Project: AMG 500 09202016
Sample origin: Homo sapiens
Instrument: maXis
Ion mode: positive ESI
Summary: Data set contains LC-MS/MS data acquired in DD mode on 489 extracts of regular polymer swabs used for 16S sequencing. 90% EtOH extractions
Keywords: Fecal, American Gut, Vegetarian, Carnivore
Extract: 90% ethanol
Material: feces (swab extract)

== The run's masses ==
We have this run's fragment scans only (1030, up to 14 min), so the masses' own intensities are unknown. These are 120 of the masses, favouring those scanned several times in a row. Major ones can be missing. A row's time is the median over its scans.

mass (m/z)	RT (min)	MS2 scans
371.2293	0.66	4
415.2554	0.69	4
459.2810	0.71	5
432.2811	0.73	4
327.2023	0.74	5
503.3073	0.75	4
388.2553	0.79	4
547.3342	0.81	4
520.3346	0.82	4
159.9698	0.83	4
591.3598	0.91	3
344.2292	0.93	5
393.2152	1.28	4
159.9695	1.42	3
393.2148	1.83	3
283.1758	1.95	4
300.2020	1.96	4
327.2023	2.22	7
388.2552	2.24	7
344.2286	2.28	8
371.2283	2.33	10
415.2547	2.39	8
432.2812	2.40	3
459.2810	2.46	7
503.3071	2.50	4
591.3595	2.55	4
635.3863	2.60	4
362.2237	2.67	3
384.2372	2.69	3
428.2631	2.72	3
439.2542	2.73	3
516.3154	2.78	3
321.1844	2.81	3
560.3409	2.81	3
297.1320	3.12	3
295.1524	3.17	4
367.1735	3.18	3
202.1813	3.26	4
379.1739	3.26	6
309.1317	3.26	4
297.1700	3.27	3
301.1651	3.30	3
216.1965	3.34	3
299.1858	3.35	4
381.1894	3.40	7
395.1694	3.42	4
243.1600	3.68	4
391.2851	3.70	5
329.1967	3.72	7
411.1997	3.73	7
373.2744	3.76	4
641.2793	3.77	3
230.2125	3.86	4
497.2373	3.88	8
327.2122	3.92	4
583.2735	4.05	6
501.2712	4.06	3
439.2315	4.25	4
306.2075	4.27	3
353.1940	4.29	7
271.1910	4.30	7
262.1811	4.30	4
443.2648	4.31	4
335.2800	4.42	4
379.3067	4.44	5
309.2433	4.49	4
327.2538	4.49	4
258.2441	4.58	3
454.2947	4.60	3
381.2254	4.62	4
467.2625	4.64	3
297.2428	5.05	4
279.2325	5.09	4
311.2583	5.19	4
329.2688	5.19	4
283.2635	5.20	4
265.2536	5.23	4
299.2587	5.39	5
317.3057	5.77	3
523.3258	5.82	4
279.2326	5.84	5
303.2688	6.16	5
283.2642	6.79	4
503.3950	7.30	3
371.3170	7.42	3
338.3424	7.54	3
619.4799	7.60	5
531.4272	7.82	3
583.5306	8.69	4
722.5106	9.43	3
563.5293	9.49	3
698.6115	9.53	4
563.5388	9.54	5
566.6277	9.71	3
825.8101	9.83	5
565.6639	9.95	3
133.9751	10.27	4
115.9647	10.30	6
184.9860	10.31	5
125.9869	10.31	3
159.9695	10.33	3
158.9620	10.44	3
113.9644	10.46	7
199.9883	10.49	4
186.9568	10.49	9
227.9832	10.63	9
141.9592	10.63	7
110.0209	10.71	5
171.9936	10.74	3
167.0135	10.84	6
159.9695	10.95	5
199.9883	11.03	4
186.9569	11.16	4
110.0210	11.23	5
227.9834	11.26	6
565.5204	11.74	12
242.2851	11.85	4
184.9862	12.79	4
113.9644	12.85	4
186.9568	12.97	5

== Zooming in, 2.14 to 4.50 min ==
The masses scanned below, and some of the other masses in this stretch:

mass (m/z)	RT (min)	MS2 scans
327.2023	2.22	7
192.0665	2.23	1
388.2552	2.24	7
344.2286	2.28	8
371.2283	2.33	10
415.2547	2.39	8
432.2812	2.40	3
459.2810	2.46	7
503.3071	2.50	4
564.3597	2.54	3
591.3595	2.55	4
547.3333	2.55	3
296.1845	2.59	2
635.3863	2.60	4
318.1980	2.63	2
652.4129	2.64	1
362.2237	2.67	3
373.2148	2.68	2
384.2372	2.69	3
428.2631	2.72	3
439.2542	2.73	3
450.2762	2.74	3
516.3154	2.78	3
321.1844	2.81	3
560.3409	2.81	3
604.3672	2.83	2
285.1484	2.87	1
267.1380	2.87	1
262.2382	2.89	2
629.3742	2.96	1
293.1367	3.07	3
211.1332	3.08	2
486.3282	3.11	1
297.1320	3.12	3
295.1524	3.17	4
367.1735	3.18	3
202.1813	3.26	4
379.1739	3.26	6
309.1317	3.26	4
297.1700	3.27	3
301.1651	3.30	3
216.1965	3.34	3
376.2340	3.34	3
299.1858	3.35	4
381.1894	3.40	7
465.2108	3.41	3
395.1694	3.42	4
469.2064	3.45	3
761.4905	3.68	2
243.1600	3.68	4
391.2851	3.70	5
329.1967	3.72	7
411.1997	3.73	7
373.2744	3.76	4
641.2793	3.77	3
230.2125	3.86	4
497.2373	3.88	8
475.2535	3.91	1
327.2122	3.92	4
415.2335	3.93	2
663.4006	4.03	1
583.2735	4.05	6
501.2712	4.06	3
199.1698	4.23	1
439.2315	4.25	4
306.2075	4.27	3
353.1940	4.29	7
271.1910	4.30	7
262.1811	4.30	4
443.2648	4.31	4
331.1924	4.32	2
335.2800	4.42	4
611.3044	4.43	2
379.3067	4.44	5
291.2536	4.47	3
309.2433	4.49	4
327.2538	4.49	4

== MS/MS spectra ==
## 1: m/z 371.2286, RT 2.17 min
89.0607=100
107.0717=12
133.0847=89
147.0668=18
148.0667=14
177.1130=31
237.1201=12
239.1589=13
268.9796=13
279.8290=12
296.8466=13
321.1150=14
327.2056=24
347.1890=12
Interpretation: Ion formula probably C16H35O9+. A better scan would help confirm this.

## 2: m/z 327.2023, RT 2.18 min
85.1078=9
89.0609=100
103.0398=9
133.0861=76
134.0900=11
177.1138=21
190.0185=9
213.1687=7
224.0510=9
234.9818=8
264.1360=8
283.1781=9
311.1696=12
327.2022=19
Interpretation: [M+H]+ of C14H30O8; best candidate, uncertain: heptaethylene glycol, OCCOCCOCCOCCOCCOCCOCCO. Confidence 0.56.
Assigned peaks: 89.0609 C4H9O2+; 103.0398 C4H7O3+; 133.0861 C6H13O3+; 177.1138 C8H17O4+; 311.1696 C13H27O8+; 327.2022 precursor
Structure candidates for C14H30O8 [M+H]+, most likely first: heptaethylene glycol, OCCOCCOCCOCCOCCOCCOCCO, p=0.56; none of these, p=0.44

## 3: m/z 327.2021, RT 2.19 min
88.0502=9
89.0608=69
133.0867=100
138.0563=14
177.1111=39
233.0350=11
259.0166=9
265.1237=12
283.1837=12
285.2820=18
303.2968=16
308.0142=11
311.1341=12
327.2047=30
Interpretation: [M+H]+ of C14H30O8; best candidate, uncertain: heptaethylene glycol, OCCOCCOCCOCCOCCOCCOCCO. Confidence 0.56. Class: Organooxygen compounds.
Assigned peaks: 89.0608 C4H9O2+; 133.0867 C6H13O3+; 327.2047 precursor
Structure candidates for C14H30O8 [M+H]+, most likely first: heptaethylene glycol, OCCOCCOCCOCCOCCOCCOCCO, p=0.56; none of these, p=0.44

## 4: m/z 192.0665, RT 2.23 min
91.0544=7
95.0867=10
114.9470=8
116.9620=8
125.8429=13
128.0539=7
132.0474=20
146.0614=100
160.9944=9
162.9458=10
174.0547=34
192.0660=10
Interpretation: Ion formula probably C10H10NO3+. A better scan would help confirm this. Confidence 0.82.
Assigned peaks: 91.0544 C7H7+; 146.0614 C9H8NO+; 174.0547 C10H8NO2+; 192.0660 precursor

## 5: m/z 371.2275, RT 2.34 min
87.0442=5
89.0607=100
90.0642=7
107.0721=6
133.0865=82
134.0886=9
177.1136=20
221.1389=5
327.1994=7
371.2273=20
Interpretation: Best structure, with high confidence: Octaethylene glycol, OCCOCCOCCOCCOCCOCCOCCOCCO (C16H34O9, [M+H]+). Confidence 0.90. Class: Organooxygen compounds.
Assigned peaks: 87.0442 C4H7O2+; 89.0607 C4H9O2+ (piece *CCOCCO); 133.0865 C6H13O3+ (piece *CCOCCOCCO); 177.1136 C8H17O4+ (piece *CCOCCOCCOCCO); 221.1389 C10H21O5+ (piece *CCOCCOCCOCCOCCO); 371.2273 precursor
Structure candidates for C16H34O9 [M+H]+, most likely first: Octaethylene glycol, OCCOCCOCCOCCOCCOCCOCCOCCO, p=0.90; none of these, p=0.10

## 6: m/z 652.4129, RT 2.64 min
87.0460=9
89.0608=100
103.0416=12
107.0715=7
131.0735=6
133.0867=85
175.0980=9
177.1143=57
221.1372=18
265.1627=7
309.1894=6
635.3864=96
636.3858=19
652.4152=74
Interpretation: The ion is C28H62NO15+. Confidence 1.00.
Assigned peaks: 89.0608 C4H9O2+; 107.0715 C4H11O3+; 133.0867 C6H13O3+; 175.0980 C8H15O4+; 177.1143 C11H15NO+•; 635.3864 C28H59O15+; 636.3858 C27H58NO15+; 652.4152 precursor

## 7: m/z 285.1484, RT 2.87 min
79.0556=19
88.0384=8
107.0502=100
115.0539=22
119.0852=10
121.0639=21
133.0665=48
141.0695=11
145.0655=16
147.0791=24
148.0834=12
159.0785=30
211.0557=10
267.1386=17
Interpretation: The ion is C18H21O3+. Confidence 1.00.
Assigned peaks: 79.0556 C6H7+; 107.0502 C7H7O+; 115.0539 C9H7+; 119.0852 C9H11+; 141.0695 C11H9+; 145.0655 C10H9O+; 267.1386 C18H19O2+

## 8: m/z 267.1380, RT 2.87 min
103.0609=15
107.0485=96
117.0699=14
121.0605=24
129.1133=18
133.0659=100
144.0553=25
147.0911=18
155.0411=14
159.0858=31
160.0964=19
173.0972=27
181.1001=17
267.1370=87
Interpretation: The ion is C18H19O2+.

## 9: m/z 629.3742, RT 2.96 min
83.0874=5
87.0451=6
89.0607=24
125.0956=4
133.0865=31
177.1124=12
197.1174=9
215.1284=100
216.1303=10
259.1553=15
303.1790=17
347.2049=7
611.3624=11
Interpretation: C29H57O14+; most likely C29H56O14 as [M+H]+. No structure assigned. Confidence 0.92.
Assigned peaks: 87.0451 C4H7O2+; 89.0607 C4H9O2+; 125.0956 C8H13O+; 133.0865 C6H13O3+; 177.1124 C8H17O4+; 197.1174 C11H17O3+; 215.1284 C11H19O4+; 259.1553 C13H23O5+; 611.3624 C29H55O13+
Structure candidates for C29H56O14 [M+H]+, most likely first: O=C(O)CCCCCCCC(=O)OCCOCCOCCOCCOCCOCCOCCOCCOCCOCCO (in silico), p=0.14; O=C(CCCCCCCC(=O)OCCOCCOCCOCCOCCO)OCCOCCOCCOCCOCCO (in silico), p=0.03; O=C(CCCCCCCC(=O)OCCOCCOCCOCCOCCOCCO)OCCOCCOCCOCCO (in silico), p=0.03; none of these, p=0.80

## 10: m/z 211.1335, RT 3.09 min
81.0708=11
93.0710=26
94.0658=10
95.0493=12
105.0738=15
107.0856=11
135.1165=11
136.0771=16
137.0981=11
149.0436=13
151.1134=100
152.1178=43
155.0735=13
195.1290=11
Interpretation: The ion is C12H19O3+. A better scan would help confirm this. Much of the strong signal is not assigned to this ion.

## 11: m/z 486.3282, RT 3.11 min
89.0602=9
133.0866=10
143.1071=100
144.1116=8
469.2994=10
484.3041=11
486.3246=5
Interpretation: C22H48NO10+; most likely C22H44O10 as [M+NH4]+. No structure assigned. Confidence 0.98.
Assigned peaks: 89.0602 C4H9O2+; 133.0866 C6H13O3+; 143.1071 C8H15O2+; 469.2994 C22H45O10+; 486.3246 precursor
Structure candidates for C22H44O10 [M+NH4]+, most likely first: CCCCCC(=O)OCCOCCOCCOCCOCCOCCOCCOCCO, p=0.45; none of these, p=0.55

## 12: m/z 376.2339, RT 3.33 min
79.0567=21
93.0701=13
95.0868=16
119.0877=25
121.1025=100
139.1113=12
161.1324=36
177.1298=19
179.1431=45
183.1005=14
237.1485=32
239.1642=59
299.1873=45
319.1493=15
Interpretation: C18H34NO7+; most likely C18H30O7 as [M+NH4]+. No structure assigned. Confidence 0.94.
Assigned peaks: 93.0701 C7H9+; 95.0868 C7H11+; 121.1025 C9H13+; 139.1113 C9H15O+; 161.1324 C12H17+; 179.1431 C12H19O+; 239.1642 C14H23O3+; 299.1873 C16H27O5+

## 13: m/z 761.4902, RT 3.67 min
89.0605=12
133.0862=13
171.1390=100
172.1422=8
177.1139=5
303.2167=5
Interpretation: [M+H]+ of C36H72O16; best candidate, uncertain: CCCCCCCC(=O)OCCOCCOCCOCCOCCOCCOCCOCCOCCOCCOCCOCCOCCOCCO. Confidence 0.68. Class: Fatty Acyls.
Assigned peaks: 89.0605 C4H9O2+; 133.0862 C6H13O3+; 171.1390 C10H19O2+; 177.1139 C8H17O4+; 303.2167 C16H31O5+
Structure candidates for C36H72O16 [M+H]+, most likely first: CCCCCCCC(=O)OCCOCCOCCOCCOCCOCCOCCOCCOCCOCCOCCOCCOCCOCCO, p=0.68; CCCCC(CC)C(=O)OCCOCCOCCOCCOCCOCCOCCOCCOCCOCCOCCOCCOCCOCCO, p=0.06; none of these, p=0.26

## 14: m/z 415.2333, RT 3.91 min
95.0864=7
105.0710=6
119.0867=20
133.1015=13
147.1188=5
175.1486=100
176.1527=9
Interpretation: C21H35O8+; most likely C21H34O8 as [M+H]+. No structure assigned. Confidence 0.90.
Assigned peaks: 95.0864 C7H11+; 105.0710 C8H9+; 119.0867 C9H11+; 133.1015 C10H13+; 175.1486 C13H19+
Structure candidates for C21H34O8 [M+H]+, most likely first: CC(=O)OC(C)C=CC1=C(C)CC(OC2OC(CO)C(O)C(O)C2O)CC1(C)C (in silico), p=0.11; none of these, p=0.89

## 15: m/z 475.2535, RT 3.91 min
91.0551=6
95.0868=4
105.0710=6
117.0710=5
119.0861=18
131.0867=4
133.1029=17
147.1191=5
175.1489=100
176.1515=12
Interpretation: Ion formula probably C23H39O10+. This ion alone may not settle the call. Confidence 0.78.
Assigned peaks: 91.0551 C7H7+; 95.0868 C7H11+; 105.0710 C8H9+; 117.0710 C9H9+; 119.0861 C9H11+; 131.0867 C10H11+; 175.1489 C13H19+

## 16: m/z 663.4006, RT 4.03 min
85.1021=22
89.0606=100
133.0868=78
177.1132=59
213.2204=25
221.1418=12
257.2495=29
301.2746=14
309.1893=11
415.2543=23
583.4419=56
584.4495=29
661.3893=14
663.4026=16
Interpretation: C30H63O13S+; most likely C30H62O13S as [M+H]+. No structure assigned. Confidence 0.83. Class: Organic sulfuric acids and derivatives.
Assigned peaks: 85.1021 C6H13+; 89.0606 C4H9O2+; 133.0868 C6H13O3+; 177.1132 C8H17O4+; 257.2495 C16H33O2+; 301.2746 C18H37O3+; 309.1893 C18H29O2S+; 415.2543 C18H39O10+; 583.4419 C30H63O10+; 663.4026 precursor
Structure candidates for C30H62O13S [M+H]+, most likely first: CCCCCCCCCCCCOCCOCCOCCOCCOCCOCCOCCOCCOCCOS(=O)(=O)O, p=0.44; none of these, p=0.56

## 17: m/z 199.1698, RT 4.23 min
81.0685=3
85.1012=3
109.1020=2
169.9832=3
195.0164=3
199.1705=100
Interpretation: C12H23O2+; most likely C12H22O2 as [M+H]+. No structure assigned.

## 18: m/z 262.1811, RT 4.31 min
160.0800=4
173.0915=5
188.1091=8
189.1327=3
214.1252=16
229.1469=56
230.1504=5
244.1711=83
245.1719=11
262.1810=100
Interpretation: C16H24NO2+; most likely C16H23NO2 as [M+H]+. No structure assigned. A better scan would help confirm this. Confidence 0.71.
Assigned peaks: 229.1469 C15H19NO+•; 244.1711 C16H22NO+; 262.1810 precursor

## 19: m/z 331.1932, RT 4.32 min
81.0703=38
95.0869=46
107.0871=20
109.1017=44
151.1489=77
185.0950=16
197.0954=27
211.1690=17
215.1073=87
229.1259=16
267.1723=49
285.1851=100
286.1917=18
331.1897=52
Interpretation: Fragments with one fitting formula: 151.1489 C11H19+, 109.1017 C8H13+, 81.0703 C6H9+.

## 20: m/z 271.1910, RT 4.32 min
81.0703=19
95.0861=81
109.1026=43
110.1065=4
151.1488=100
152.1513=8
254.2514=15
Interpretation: C15H27O4+; most likely C15H26O4 as [M+H]+. No structure assigned. Confidence 0.91.
Assigned peaks: 81.0703 C6H9+; 95.0861 C7H11+; 109.1026 C8H13+; 151.1488 C11H19+
Structure candidates for C15H26O4 [M+H]+, most likely first: [(Z)-2-acetyloxyundec-5-enyl] acetate, CCCCCC=CCCC(COC(C)=O)OC(C)=O, p=0.08; CC(=O)OCCC1C(C)(C)CCCC1(C)OC(C)=O, p=0.04; CCCCCC=CCC(CCOC(C)=O)OC(C)=O (in silico), p=0.03; none of these, p=0.85

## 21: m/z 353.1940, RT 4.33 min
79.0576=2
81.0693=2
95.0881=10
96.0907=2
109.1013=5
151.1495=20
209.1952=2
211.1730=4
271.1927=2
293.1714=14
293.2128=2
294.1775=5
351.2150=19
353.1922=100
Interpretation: Ion formula probably C17H30NaO6+. A better scan would help confirm this.

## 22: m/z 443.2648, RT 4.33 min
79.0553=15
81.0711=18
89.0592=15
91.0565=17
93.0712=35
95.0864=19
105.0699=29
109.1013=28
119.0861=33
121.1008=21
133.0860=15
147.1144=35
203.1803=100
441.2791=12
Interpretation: Ion formula probably C23H39O8+. Confidence 0.56.
Assigned peaks: 79.0553 C6H7+; 81.0711 C6H9+; 89.0592 C4H9O2+; 93.0712 C7H9+; 95.0864 C7H11+; 105.0699 C8H9+; 109.1013 C8H13+; 119.0861 C9H11+; 121.1008 C9H13+; 133.0860 C6H13O3+; 203.1803 C15H23+
Structure candidates for C23H38O8 [M+H]+, most likely first: Cochliobolin E, CC(=O)OCC1C2C(COC3OC(CO)C(O)C(O)C3O)=C(C)C1(C)CCC2C(C)C, p=0.11; none of these, p=0.89

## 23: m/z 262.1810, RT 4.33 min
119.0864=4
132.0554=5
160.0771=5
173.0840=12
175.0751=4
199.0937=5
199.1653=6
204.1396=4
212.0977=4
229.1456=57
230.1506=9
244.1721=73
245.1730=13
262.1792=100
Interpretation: The ion is C16H24NO2+. A better scan would help confirm this.

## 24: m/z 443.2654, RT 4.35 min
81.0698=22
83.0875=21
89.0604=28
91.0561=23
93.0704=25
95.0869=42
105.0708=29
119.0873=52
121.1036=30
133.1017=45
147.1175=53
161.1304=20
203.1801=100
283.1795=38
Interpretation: C23H39O8+; most likely C23H38O8 as [M+H]+. No structure assigned. Confidence 0.73.
Assigned peaks: 81.0698 C6H9+; 89.0604 C4H9O2+; 93.0704 C7H9+; 95.0869 C7H11+; 105.0708 C8H9+; 133.1017 C10H13+; 147.1175 C11H15+; 203.1801 C15H23+
Structure candidates for C23H38O8 [M+H]+, most likely first: Cochliobolin E, CC(=O)OCC1C2C(COC3OC(CO)C(O)C(O)C3O)=C(C)C1(C)CCC2C(C)C, p=0.20; none of these, p=0.80

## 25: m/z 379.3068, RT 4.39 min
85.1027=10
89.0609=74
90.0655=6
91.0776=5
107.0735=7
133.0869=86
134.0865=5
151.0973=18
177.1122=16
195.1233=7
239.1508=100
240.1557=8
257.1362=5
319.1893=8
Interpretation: C20H43O6+; most likely C20H42O6 as [M+H]+. No structure assigned. Confidence 0.95. Class: Organooxygen compounds.
Assigned peaks: 89.0609 C4H9O2+; 133.0869 C6H13O3+; 151.0973 C6H15O4+; 177.1122 C8H17O4+; 195.1233 C8H19O5+; 239.1508 C10H23O6+

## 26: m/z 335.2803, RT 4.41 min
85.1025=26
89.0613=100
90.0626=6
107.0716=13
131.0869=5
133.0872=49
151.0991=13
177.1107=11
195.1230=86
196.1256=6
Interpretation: C18H39O5+; most likely C18H38O5 as [M+H]+. No structure assigned. A better scan would help confirm this. Confidence 0.72.
Assigned peaks: 85.1025 C6H13+; 107.0716 C4H11O3+; 131.0869 C10H11+; 195.1230 C8H19O5+
Structure candidates for C18H38O5 [M+H]+, most likely first: 2-[2-[2-(2-decoxyethoxy)ethoxy]ethoxy]ethanol, CCCCCCCCCCOCCOCCOCCOCCO, p=0.31; 2-[2-[2-[2-(4-methylnonoxy)ethoxy]ethoxy]ethoxy]ethanol, CCCCCC(C)CCCOCCOCCOCCOCCO, p=0.05; 2-[2-[2-[2-(3-methylnonoxy)ethoxy]ethoxy]ethoxy]ethanol, CCCCCCC(C)CCOCCOCCOCCOCCO, p=0.04; 2-[2-[2-[2-(6-methylnonoxy)ethoxy]ethoxy]ethoxy]ethanol, CCCC(C)CCCCCOCCOCCOCCOCCO, p=0.04; 2-[2-[2-[2-(5-methylnonoxy)ethoxy]ethoxy]ethoxy]ethanol, CCCCC(C)CCCCOCCOCCOCCOCCO, p=0.03; none of these, p=0.53

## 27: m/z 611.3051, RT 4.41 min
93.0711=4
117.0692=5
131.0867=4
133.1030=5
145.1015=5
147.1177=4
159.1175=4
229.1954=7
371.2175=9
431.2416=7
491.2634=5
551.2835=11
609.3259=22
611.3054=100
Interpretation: Ion formula probably C29H48NaO12+. A better scan would help confirm this. Confidence 0.68.
Assigned peaks: 93.0711 C7H9+; 117.0692 C9H9+; 131.0867 C10H11+; 145.1015 C11H13+; 147.1177 C11H15+; 159.1175 C12H15+; 229.1954 C17H25+; 431.2416 C23H36NaO6+; 551.2835 C27H44NaO10+; 611.3054 precursor

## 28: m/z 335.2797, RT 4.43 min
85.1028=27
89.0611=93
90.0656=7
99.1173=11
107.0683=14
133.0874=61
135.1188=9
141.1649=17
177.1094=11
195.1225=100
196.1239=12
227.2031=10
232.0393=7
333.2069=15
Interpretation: C18H39O5+; most likely C18H38O5 as [M+H]+. No structure assigned. A better scan would help confirm this. Confidence 0.77.
Assigned peaks: 99.1173 C7H15+; 141.1649 C10H21+; 195.1225 C8H19O5+
Structure candidates for C18H38O5 [M+H]+, most likely first: 2-[2-[2-(2-decoxyethoxy)ethoxy]ethoxy]ethanol, CCCCCCCCCCOCCOCCOCCOCCO, p=0.16; 2-[2-[2-[2-(3-methylnonoxy)ethoxy]ethoxy]ethoxy]ethanol, CCCCCCC(C)CCOCCOCCOCCOCCO, p=0.03; none of these, p=0.81

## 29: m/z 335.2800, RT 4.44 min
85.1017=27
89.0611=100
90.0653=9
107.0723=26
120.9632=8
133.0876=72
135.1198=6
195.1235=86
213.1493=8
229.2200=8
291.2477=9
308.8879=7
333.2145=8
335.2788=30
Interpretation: Ion formula probably C18H39O5+. A better scan would help confirm this.

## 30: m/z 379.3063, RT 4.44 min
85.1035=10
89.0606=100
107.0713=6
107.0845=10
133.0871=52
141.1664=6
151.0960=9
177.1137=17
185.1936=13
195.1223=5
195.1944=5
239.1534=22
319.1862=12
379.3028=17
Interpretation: C20H43O6+; most likely C20H42O6 as [M+H]+. No structure assigned. Confidence 0.94.
Assigned peaks: 89.0606 C4H9O2+; 107.0713 C4H11O3+; 133.0871 C6H13O3+; 151.0960 C6H15O4+; 177.1137 C8H17O4+; 195.1223 C8H19O5+; 379.3028 precursor

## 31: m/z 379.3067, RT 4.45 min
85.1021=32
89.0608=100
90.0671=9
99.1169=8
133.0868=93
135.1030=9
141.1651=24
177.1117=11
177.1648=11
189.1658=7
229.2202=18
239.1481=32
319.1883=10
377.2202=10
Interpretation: C20H43O6+; most likely C20H42O6 as [M+H]+. No structure assigned. Confidence 0.93.
Assigned peaks: 85.1021 C6H13+; 89.0608 C4H9O2+; 99.1169 C7H15+; 133.0868 C6H13O3+; 135.1030 C6H15O3+; 141.1651 C10H21+; 177.1117 C8H17O4+; 177.1648 C13H21+

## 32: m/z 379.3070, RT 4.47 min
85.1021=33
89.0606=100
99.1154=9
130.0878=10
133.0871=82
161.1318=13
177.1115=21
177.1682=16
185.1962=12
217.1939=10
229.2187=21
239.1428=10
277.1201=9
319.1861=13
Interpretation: Ion formula probably C20H43O6+. Confidence 0.56.
Assigned peaks: 85.1021 C6H13+; 89.0606 C4H9O2+; 133.0871 C6H13O3+
Structure candidates for C20H42O6 [M+H]+, most likely first: 2-[2-[2-[2-(2-decoxyethoxy)ethoxy]ethoxy]ethoxy]ethanol, CCCCCCCCCCOCCOCCOCCOCCOCCO, p=0.39; none of these, p=0.61

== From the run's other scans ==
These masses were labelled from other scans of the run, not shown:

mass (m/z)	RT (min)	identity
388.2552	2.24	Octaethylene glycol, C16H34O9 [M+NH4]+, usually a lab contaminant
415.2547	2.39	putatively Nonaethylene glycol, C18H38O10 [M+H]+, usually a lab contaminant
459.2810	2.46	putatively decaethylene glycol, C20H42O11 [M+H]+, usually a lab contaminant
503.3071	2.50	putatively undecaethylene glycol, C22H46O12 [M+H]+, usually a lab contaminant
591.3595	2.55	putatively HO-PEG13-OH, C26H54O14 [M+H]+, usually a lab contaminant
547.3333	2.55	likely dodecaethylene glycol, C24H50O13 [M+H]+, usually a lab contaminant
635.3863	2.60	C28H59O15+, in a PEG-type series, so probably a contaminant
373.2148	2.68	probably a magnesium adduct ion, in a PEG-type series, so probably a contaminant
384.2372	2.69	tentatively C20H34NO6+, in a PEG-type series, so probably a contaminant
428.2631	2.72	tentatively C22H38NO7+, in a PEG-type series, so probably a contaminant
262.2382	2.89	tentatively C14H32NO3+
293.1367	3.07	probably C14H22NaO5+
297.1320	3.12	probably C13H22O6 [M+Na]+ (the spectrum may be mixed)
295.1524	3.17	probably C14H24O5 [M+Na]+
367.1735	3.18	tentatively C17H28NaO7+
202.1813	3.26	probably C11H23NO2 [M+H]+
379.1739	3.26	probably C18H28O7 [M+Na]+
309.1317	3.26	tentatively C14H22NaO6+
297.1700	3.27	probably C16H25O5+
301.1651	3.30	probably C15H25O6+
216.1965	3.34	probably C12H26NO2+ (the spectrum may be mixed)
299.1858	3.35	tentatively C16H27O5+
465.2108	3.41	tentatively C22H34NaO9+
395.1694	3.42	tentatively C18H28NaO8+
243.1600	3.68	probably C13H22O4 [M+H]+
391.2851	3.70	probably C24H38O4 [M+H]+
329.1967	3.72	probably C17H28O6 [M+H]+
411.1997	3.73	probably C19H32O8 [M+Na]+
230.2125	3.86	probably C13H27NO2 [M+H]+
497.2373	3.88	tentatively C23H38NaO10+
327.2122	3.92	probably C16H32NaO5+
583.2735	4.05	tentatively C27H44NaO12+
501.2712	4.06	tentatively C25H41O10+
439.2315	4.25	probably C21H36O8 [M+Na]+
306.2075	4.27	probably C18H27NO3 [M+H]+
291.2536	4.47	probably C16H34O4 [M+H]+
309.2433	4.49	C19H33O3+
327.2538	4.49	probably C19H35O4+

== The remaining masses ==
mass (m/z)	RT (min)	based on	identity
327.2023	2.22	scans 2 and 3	tentatively heptaethylene glycol, C14H30O8 [M+H]+, usually a lab contaminant
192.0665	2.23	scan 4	tentatively C10H10NO3+
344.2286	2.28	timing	probably [M+NH4]+ of the molecule that gives 327.2023 (tentatively heptaethylene glycol), usually a lab contaminant
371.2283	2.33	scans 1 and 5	Octaethylene glycol, C16H34O9 [M+H]+, usually a lab contaminant
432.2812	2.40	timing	probably [M+NH4]+ of the molecule that gives 415.2547 (putatively Nonaethylene glycol), usually a lab contaminant
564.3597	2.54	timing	probably [M+NH4]+ of the molecule that gives 547.3333 (likely dodecaethylene glycol), usually a lab contaminant
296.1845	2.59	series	likely an ethoxylated polymer, one of a series 44.026 Da apart in neutral mass
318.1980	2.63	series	likely an ethoxylated polymer, one of a series 44.026 Da apart in neutral mass
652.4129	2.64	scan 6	C28H62NO15+
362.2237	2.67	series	likely an ethoxylated polymer, one of a series 44.026 Da apart in neutral mass
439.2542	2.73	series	likely an ethoxylated polymer, one of a series 44.026 Da apart in neutral mass
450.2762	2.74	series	likely an ethoxylated polymer, one of a series 44.026 Da apart in neutral mass
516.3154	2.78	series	likely an ethoxylated polymer, one of a series 44.026 Da apart in neutral mass
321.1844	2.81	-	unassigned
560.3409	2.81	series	likely an ethoxylated polymer, one of a series 44.026 Da apart in neutral mass
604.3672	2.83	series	likely an ethoxylated polymer, one of a series 44.026 Da apart in neutral mass
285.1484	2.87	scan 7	C18H21O3+
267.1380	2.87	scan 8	probably C18H19O2+
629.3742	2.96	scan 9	probably C29H56O14 [M+H]+
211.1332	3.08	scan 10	probably C12H19O3+ (the spectrum may be mixed)
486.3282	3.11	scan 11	probably C22H44O10 [M+NH4]+
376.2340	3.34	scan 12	probably C18H30O7 [M+NH4]+
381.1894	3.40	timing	probably [M+Na]+ of the molecule that gives 376.2340 (C18H30O7)
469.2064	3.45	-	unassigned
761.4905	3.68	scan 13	tentatively CCCCCCCC(=O)OCCOCCOCCOCCOCCOCCOCCOCCOCCOCCOCCOCCOCCOCCO, C36H72O16 [M+H]+, usually a lab contaminant
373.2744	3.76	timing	probably [M+H-H2O]+ of the molecule that gives 391.2851 (C24H38O4)
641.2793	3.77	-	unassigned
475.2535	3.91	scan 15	tentatively C23H39O10+
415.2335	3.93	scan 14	probably C21H34O8 [M+H]+
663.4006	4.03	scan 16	probably C30H62O13S [M+H]+
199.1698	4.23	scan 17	probably C12H22O2 [M+H]+
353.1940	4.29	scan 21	tentatively C17H30NaO6+
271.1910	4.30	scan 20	probably C15H26O4 [M+H]+
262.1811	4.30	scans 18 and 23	probably C16H23NO2 [M+H]+
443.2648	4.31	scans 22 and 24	probably C23H38O8 [M+H]+
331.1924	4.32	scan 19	unassigned
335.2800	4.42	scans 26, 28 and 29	probably C18H38O5 [M+H]+
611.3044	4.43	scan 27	tentatively C29H48NaO12+
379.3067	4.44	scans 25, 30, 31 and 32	probably C20H42O6 [M+H]+

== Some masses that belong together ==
- At 2.22 min, 2 masses probably come from one molecule, tentatively heptaethylene glycol (C14H30O8), usually a lab contaminant: 327.2023 [M+H]+ and 344.2286 [M+NH4]+.
- At 2.39 min, 2 masses probably come from one molecule, putatively Nonaethylene glycol (C18H38O10), usually a lab contaminant: 415.2547 [M+H]+ and 432.2812 [M+NH4]+.
- At 2.55 min, 2 masses probably come from one molecule, likely dodecaethylene glycol (C24H50O13), usually a lab contaminant: 547.3333 [M+H]+ and 564.3597 [M+NH4]+.
- At 3.34 min, 2 masses probably come from one molecule, C18H30O7: 376.2340 [M+NH4]+ and 381.1894 [M+Na]+.
- At 3.70 min, 2 masses probably come from one molecule, C24H38O4: 391.2851 [M+H]+ and 373.2744 [M+H-H2O]+.